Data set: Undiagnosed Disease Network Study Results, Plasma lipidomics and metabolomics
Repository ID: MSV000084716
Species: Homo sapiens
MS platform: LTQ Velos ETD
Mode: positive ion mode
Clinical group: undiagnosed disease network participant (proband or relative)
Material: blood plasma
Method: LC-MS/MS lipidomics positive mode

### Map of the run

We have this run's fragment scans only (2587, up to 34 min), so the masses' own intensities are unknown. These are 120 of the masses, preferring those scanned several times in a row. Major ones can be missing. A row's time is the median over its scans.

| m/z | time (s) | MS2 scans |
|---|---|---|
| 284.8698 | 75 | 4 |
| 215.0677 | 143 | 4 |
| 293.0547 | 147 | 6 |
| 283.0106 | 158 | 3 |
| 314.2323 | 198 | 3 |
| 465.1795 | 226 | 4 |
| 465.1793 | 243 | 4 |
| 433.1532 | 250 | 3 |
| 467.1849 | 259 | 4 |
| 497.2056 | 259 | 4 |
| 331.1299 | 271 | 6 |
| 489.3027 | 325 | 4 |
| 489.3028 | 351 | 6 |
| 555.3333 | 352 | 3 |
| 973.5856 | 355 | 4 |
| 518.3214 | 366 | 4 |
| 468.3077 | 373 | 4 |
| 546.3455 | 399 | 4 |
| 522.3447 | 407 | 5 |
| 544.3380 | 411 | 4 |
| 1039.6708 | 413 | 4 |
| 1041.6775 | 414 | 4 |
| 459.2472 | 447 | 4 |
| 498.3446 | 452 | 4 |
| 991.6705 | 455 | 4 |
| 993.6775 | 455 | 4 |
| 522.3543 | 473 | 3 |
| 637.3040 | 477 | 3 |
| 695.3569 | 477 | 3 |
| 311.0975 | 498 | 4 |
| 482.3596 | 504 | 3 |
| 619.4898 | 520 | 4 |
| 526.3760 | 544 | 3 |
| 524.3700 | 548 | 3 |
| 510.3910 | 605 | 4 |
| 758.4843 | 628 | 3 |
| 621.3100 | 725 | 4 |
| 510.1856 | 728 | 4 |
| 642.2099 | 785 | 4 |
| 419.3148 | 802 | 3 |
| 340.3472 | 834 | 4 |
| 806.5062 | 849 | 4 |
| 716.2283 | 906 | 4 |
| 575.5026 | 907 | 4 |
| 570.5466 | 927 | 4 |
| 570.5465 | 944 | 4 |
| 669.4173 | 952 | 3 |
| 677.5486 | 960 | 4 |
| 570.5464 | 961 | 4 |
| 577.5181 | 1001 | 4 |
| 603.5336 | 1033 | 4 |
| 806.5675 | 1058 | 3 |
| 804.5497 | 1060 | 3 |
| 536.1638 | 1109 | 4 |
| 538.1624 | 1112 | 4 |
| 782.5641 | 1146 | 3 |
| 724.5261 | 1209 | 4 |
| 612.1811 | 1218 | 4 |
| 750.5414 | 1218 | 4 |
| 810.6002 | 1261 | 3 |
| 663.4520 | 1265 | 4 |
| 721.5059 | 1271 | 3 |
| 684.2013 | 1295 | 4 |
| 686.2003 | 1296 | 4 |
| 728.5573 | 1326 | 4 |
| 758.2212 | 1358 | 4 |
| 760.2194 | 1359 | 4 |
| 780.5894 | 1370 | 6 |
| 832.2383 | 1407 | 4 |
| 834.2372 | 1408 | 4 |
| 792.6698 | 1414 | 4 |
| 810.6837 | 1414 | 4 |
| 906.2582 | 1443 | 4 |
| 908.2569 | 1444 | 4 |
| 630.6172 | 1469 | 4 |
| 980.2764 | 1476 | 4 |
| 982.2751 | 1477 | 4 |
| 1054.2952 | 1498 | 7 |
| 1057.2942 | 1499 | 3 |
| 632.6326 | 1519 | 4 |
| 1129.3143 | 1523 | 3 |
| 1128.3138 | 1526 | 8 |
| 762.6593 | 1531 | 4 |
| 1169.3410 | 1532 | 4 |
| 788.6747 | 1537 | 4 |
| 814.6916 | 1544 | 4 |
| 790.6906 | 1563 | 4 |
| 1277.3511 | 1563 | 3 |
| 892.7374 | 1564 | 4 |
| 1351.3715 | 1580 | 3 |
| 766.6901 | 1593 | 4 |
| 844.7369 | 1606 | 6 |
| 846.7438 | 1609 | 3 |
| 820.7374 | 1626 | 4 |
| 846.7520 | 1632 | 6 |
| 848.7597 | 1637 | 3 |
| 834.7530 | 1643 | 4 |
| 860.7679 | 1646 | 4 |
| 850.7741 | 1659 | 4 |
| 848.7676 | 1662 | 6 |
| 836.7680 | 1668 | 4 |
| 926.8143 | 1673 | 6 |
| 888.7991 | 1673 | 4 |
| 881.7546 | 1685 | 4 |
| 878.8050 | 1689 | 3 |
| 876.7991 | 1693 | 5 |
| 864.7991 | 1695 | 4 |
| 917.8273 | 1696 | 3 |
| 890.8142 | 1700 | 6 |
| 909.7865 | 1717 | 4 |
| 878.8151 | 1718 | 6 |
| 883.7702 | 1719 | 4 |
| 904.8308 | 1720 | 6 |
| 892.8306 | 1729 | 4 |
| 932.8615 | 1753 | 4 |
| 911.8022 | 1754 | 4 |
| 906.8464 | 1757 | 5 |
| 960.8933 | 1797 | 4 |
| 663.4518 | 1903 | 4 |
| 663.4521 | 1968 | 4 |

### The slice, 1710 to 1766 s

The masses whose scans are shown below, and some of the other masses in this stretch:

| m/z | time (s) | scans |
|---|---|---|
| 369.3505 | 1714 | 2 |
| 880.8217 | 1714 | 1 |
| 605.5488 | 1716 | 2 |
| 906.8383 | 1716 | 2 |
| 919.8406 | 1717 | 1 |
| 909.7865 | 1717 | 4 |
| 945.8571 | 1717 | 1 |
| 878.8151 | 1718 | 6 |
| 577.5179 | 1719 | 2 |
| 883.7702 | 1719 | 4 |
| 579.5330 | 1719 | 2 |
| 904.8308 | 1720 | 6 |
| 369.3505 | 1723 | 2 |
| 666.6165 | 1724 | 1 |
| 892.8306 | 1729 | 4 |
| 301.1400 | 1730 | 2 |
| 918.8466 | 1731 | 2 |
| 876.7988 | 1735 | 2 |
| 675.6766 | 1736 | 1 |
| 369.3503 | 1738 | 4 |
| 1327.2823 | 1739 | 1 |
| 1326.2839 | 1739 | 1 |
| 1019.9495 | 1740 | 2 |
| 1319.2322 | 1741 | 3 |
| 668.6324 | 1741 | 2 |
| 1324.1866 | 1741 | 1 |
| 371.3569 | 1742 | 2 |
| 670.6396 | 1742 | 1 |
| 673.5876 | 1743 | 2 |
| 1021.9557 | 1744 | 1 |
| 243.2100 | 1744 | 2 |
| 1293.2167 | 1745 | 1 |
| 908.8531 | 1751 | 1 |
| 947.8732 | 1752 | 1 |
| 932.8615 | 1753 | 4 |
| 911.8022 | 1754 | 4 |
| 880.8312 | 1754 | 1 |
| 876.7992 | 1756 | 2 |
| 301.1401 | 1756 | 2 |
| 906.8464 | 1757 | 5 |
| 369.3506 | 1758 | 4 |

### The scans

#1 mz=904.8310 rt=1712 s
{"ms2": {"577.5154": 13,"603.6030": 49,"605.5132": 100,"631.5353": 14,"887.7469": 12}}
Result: Ion C57H110NO6+, likely [M+NH4]+ of C57H106O6; structure open. This scan alone may not settle the call. (p = 0.74).
Peaks:
  605.5132 C38H69O5+

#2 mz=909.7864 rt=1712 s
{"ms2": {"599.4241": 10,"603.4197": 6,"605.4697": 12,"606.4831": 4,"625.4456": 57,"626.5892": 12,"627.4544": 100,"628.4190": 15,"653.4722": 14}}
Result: Elutes with scan 1, and the two masses fit one molecule, C57H106O6, as [M+NH4]+ there and [M+Na]+ here. That would make the ion C57H106NaO6+.

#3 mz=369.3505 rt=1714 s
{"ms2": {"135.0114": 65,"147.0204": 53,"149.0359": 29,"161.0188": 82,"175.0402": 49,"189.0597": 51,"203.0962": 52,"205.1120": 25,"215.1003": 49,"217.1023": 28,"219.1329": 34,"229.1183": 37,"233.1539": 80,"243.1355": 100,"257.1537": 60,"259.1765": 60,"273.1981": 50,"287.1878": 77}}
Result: Composition C27H45+; not identified further. This scan alone may not settle the call. Some main peaks are unassigned, so the spectrum may be mixed.

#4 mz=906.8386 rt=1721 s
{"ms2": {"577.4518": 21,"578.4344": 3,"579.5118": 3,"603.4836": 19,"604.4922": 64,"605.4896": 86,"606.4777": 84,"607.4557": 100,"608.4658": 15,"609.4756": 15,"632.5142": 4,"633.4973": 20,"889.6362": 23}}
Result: Best ion formula, uncertain: C57H110NO6+. What was isolated is the M+2 isotope of that ion.

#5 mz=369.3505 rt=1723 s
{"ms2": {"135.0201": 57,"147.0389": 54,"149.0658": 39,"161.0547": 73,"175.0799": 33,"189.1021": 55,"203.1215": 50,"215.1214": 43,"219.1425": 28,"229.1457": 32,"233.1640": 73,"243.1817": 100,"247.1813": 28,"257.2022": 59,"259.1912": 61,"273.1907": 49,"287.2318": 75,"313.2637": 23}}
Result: Best ion formula, uncertain: C27H45+. This scan alone may not settle the call. Some main peaks are unassigned, so the spectrum may be mixed.

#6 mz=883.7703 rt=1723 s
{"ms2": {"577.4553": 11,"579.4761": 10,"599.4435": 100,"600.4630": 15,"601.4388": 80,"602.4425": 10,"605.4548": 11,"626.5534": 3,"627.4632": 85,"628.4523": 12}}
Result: Composition C55H104NaO6+; not identified further. This scan alone may not settle the call.

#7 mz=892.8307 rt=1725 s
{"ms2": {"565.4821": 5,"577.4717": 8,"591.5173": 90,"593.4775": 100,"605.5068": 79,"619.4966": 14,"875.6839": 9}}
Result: Best ion formula, uncertain: C56H110NO6+. Some main peaks are unassigned, so the spectrum may be mixed.

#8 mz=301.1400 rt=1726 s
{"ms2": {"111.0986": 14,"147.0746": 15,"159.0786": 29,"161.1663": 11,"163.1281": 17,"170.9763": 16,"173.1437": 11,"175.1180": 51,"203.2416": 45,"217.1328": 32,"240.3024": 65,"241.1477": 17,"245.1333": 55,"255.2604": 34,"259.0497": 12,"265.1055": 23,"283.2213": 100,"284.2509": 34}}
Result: Best ion formula, uncertain: C16H22NaO4+. This scan alone may not settle the call.

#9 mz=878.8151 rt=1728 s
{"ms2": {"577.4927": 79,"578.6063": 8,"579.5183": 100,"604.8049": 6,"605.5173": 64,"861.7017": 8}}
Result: Composition C55H108NO6+; not identified further. This scan alone may not settle the call. Some main peaks are unassigned, so the spectrum may be mixed.

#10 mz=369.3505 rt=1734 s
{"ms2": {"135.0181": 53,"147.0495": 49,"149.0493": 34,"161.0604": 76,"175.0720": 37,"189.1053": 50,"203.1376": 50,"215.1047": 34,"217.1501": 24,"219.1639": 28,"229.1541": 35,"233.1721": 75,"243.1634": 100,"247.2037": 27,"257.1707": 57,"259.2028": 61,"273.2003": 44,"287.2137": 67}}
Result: Composition C27H45+; not identified further. This scan alone may not settle the call. Some main peaks are unassigned, so the spectrum may be mixed.

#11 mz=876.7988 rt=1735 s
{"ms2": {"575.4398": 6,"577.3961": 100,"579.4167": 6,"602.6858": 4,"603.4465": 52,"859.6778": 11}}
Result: Composition C55H106NO6+; not identified further. This scan alone may not settle the call. Some main peaks are unassigned, so the spectrum may be mixed.

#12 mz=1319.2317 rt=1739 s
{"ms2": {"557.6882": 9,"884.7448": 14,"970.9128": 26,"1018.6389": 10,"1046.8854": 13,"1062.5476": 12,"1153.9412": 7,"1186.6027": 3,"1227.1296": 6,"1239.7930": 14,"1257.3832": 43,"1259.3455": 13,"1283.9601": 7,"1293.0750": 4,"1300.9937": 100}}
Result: Composition C90H160NO4+; not identified further. Another ion of the same compound would help confirm this.

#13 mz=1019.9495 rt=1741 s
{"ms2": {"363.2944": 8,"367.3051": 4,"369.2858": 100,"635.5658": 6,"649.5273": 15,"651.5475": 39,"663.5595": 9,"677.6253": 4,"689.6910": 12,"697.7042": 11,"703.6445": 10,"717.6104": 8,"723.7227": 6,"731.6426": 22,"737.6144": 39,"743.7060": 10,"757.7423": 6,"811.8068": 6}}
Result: Best ion formula, uncertain: C72H123O2+. This scan alone may not settle the call. Some main peaks are unassigned, so the spectrum may be mixed.

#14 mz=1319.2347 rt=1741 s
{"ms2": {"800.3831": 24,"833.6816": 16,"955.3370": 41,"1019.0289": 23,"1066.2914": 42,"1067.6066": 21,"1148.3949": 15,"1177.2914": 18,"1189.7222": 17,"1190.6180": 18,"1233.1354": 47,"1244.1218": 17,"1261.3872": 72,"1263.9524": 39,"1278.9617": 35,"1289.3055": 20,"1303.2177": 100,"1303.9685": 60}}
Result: Best ion formula, uncertain: C90H160NO4+. Another ion of the same compound would help confirm this. Some main peaks are unassigned, so the spectrum may be mixed.

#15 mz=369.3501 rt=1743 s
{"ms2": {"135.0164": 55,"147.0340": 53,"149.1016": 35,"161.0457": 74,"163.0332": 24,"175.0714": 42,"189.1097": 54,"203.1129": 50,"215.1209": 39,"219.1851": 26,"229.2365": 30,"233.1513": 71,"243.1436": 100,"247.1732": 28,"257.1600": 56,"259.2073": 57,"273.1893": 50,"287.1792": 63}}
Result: Composition C27H45+; not identified further. This scan alone may not settle the call. Some main peaks are unassigned, so the spectrum may be mixed.

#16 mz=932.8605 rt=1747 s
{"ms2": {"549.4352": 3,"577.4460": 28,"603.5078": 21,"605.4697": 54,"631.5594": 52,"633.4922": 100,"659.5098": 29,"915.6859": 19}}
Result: Best ion formula, uncertain: C59H114NO6+. Some main peaks are unassigned, so the spectrum may be mixed.

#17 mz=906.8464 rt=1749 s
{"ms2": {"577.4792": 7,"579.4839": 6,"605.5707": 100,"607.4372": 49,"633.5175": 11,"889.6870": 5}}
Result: Composition C57H112NO6+; not identified further. This scan alone may not settle the call.

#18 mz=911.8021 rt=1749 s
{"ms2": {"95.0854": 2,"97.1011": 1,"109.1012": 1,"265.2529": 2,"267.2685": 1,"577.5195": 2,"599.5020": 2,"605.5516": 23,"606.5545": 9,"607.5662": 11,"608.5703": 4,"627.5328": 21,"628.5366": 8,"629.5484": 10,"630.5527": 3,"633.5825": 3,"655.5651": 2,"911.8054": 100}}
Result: Ion C57H108NaO6+, likely [M+Na]+ of C57H108O6; structure open. (p = 0.87).
Peaks:
  911.8054 C57H108NaO6+ precursor
  655.5651 C41H76NaO4+
  633.5825 C41H77O4+
  627.5328 C39H72NaO4+
  607.5662 C39H75O4+
  605.5516 C39H73O4+
  599.5020 C37H68NaO4+
  577.5195 C37H69O4+
  267.2685 C18H35O+
  265.2529 C18H33O+
  109.1012 C8H13+
  97.1011 C7H13+
  95.0854 C7H11+

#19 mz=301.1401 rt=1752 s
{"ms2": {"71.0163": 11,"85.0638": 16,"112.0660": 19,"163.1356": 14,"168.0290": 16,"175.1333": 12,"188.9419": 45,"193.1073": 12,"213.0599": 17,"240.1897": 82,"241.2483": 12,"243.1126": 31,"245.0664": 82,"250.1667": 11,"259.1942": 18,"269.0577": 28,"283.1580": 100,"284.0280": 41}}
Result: Best ion formula, uncertain: C16H22NaO4+. This scan alone may not settle the call.

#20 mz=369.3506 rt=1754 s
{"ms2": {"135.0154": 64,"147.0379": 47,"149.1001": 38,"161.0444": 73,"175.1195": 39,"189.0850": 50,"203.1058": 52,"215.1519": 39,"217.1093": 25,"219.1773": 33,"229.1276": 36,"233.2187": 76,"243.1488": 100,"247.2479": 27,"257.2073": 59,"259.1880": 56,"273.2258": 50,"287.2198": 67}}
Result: Composition C27H45+; not identified further. This scan alone may not settle the call. Some main peaks are unassigned, so the spectrum may be mixed.

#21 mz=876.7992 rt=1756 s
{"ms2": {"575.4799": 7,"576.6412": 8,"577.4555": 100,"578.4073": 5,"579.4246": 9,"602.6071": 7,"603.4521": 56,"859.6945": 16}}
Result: Best ion formula, uncertain: C55H106NO6+. This scan alone may not settle the call. Some main peaks are unassigned, so the spectrum may be mixed.

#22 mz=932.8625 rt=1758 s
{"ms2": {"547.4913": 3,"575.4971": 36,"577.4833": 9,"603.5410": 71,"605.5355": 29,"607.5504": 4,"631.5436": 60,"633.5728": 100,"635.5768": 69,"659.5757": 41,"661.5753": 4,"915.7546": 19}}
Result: Composition C59H114NO6+; not identified further. Some main peaks are unassigned, so the spectrum may be mixed.

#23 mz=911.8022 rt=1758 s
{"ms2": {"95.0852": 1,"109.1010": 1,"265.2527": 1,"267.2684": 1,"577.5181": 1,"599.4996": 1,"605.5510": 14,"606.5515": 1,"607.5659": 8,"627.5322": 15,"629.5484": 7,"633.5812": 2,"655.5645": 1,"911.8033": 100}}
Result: Ion C57H108NaO6+, likely [M+Na]+ of C57H108O6; structure open. (p = 0.86).
Peaks:
  911.8033 C57H108NaO6+ precursor
  655.5645 C41H76NaO4+
  627.5322 C39H72NaO4+
  607.5659 C39H75O4+
  605.5510 C39H73O4+
  599.4996 C37H68NaO4+
  267.2684 C18H35O+
  265.2527 C18H33O+
  109.1010 C8H13+
  95.0852 C7H11+

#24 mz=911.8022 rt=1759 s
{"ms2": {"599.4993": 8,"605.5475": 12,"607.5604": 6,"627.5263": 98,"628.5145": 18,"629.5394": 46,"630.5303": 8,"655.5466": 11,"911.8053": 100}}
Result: Composition C57H108NaO6+; not identified further. This scan alone may not settle the call.

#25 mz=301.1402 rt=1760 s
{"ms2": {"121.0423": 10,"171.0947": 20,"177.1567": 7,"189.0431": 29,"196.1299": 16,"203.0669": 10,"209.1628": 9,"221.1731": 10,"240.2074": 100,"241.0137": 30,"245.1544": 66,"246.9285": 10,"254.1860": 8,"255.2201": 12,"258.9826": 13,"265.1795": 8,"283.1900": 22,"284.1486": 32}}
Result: Best ion formula, uncertain: C16H22NaO4+. This scan alone may not settle the call.

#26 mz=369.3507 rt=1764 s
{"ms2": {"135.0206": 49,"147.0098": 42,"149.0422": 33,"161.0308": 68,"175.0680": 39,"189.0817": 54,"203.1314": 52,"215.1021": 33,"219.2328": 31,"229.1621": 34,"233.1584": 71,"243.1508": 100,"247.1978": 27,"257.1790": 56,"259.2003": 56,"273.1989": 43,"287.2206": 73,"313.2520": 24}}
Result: Composition C27H45+; not identified further. This scan alone may not settle the call. Some main peaks are unassigned, so the spectrum may be mixed.

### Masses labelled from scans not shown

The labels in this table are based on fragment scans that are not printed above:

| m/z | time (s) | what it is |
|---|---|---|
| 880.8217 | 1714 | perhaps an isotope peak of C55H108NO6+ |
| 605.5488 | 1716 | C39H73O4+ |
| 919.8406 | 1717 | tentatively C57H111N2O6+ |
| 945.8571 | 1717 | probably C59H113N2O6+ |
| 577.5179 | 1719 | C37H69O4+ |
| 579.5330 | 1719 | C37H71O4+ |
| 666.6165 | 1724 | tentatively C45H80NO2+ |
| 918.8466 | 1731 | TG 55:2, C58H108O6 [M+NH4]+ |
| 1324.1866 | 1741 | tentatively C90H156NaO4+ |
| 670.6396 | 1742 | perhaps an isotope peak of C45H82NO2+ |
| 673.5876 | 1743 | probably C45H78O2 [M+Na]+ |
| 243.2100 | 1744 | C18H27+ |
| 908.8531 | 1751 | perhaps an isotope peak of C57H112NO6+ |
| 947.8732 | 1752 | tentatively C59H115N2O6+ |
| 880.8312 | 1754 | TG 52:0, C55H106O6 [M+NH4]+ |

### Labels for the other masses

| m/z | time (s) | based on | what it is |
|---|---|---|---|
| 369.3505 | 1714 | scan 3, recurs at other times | probably C27H45+ (the spectrum may be mixed) (perhaps background, or a peak's tail) |
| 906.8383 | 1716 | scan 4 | perhaps an isotope peak of C57H110NO6+ |
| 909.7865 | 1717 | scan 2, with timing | probably [M+Na]+ of the molecule that gives 904.8308 (C57H106O6) |
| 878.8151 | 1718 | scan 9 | probably C55H108NO6+ (the spectrum may be mixed) |
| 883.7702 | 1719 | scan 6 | probably C55H104NaO6+ |
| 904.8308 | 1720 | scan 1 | probably C57H106O6 [M+NH4]+ |
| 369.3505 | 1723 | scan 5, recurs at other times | tentatively C27H45+ (the spectrum may be mixed) (perhaps background, or a peak's tail) |
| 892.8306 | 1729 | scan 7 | tentatively C56H110NO6+ (the spectrum may be mixed) |
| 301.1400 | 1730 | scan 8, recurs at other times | tentatively C16H22NaO4+ (perhaps background, or a peak's tail) |
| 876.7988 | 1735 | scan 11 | probably C55H106NO6+ (the spectrum may be mixed) |
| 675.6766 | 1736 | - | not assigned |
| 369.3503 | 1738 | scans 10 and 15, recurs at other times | probably C27H45+ (the spectrum may be mixed) (perhaps background, or a peak's tail) |
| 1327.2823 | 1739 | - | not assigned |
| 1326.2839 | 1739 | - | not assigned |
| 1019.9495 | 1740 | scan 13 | tentatively C72H123O2+ (the spectrum may be mixed) |
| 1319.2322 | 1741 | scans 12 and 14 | probably C90H160NO4+ |
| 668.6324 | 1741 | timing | probably [M+NH4]+ of the molecule that gives 673.5876 (C45H78O2) |
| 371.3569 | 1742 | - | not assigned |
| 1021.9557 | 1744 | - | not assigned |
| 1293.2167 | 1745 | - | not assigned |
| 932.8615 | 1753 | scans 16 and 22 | tentatively C59H114NO6+ (the spectrum may be mixed) |
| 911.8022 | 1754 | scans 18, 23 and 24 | probably C57H108O6 [M+Na]+ |
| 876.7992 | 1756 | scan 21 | tentatively C55H106NO6+ (the spectrum may be mixed) |
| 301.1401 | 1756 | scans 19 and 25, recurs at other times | tentatively C16H22NaO4+ (perhaps background, or a peak's tail) |
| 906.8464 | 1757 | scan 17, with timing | probably [M+NH4]+ of the molecule that gives 911.8022 (C57H108O6) |
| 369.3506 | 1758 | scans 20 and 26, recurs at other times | probably C27H45+ (the spectrum may be mixed) (perhaps background, or a peak's tail) |

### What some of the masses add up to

- At 1720 s, 2 masses probably come from one molecule, C57H106O6: 904.8308 [M+NH4]+ and 909.7865 [M+Na]+.
- At 1743 s, 2 masses probably come from one molecule, C45H78O2: 673.5876 [M+Na]+ and 668.6324 [M+NH4]+.
- At 1754 s, 2 masses probably come from one molecule, C57H108O6: 911.8022 [M+Na]+ and 906.8464 [M+NH4]+.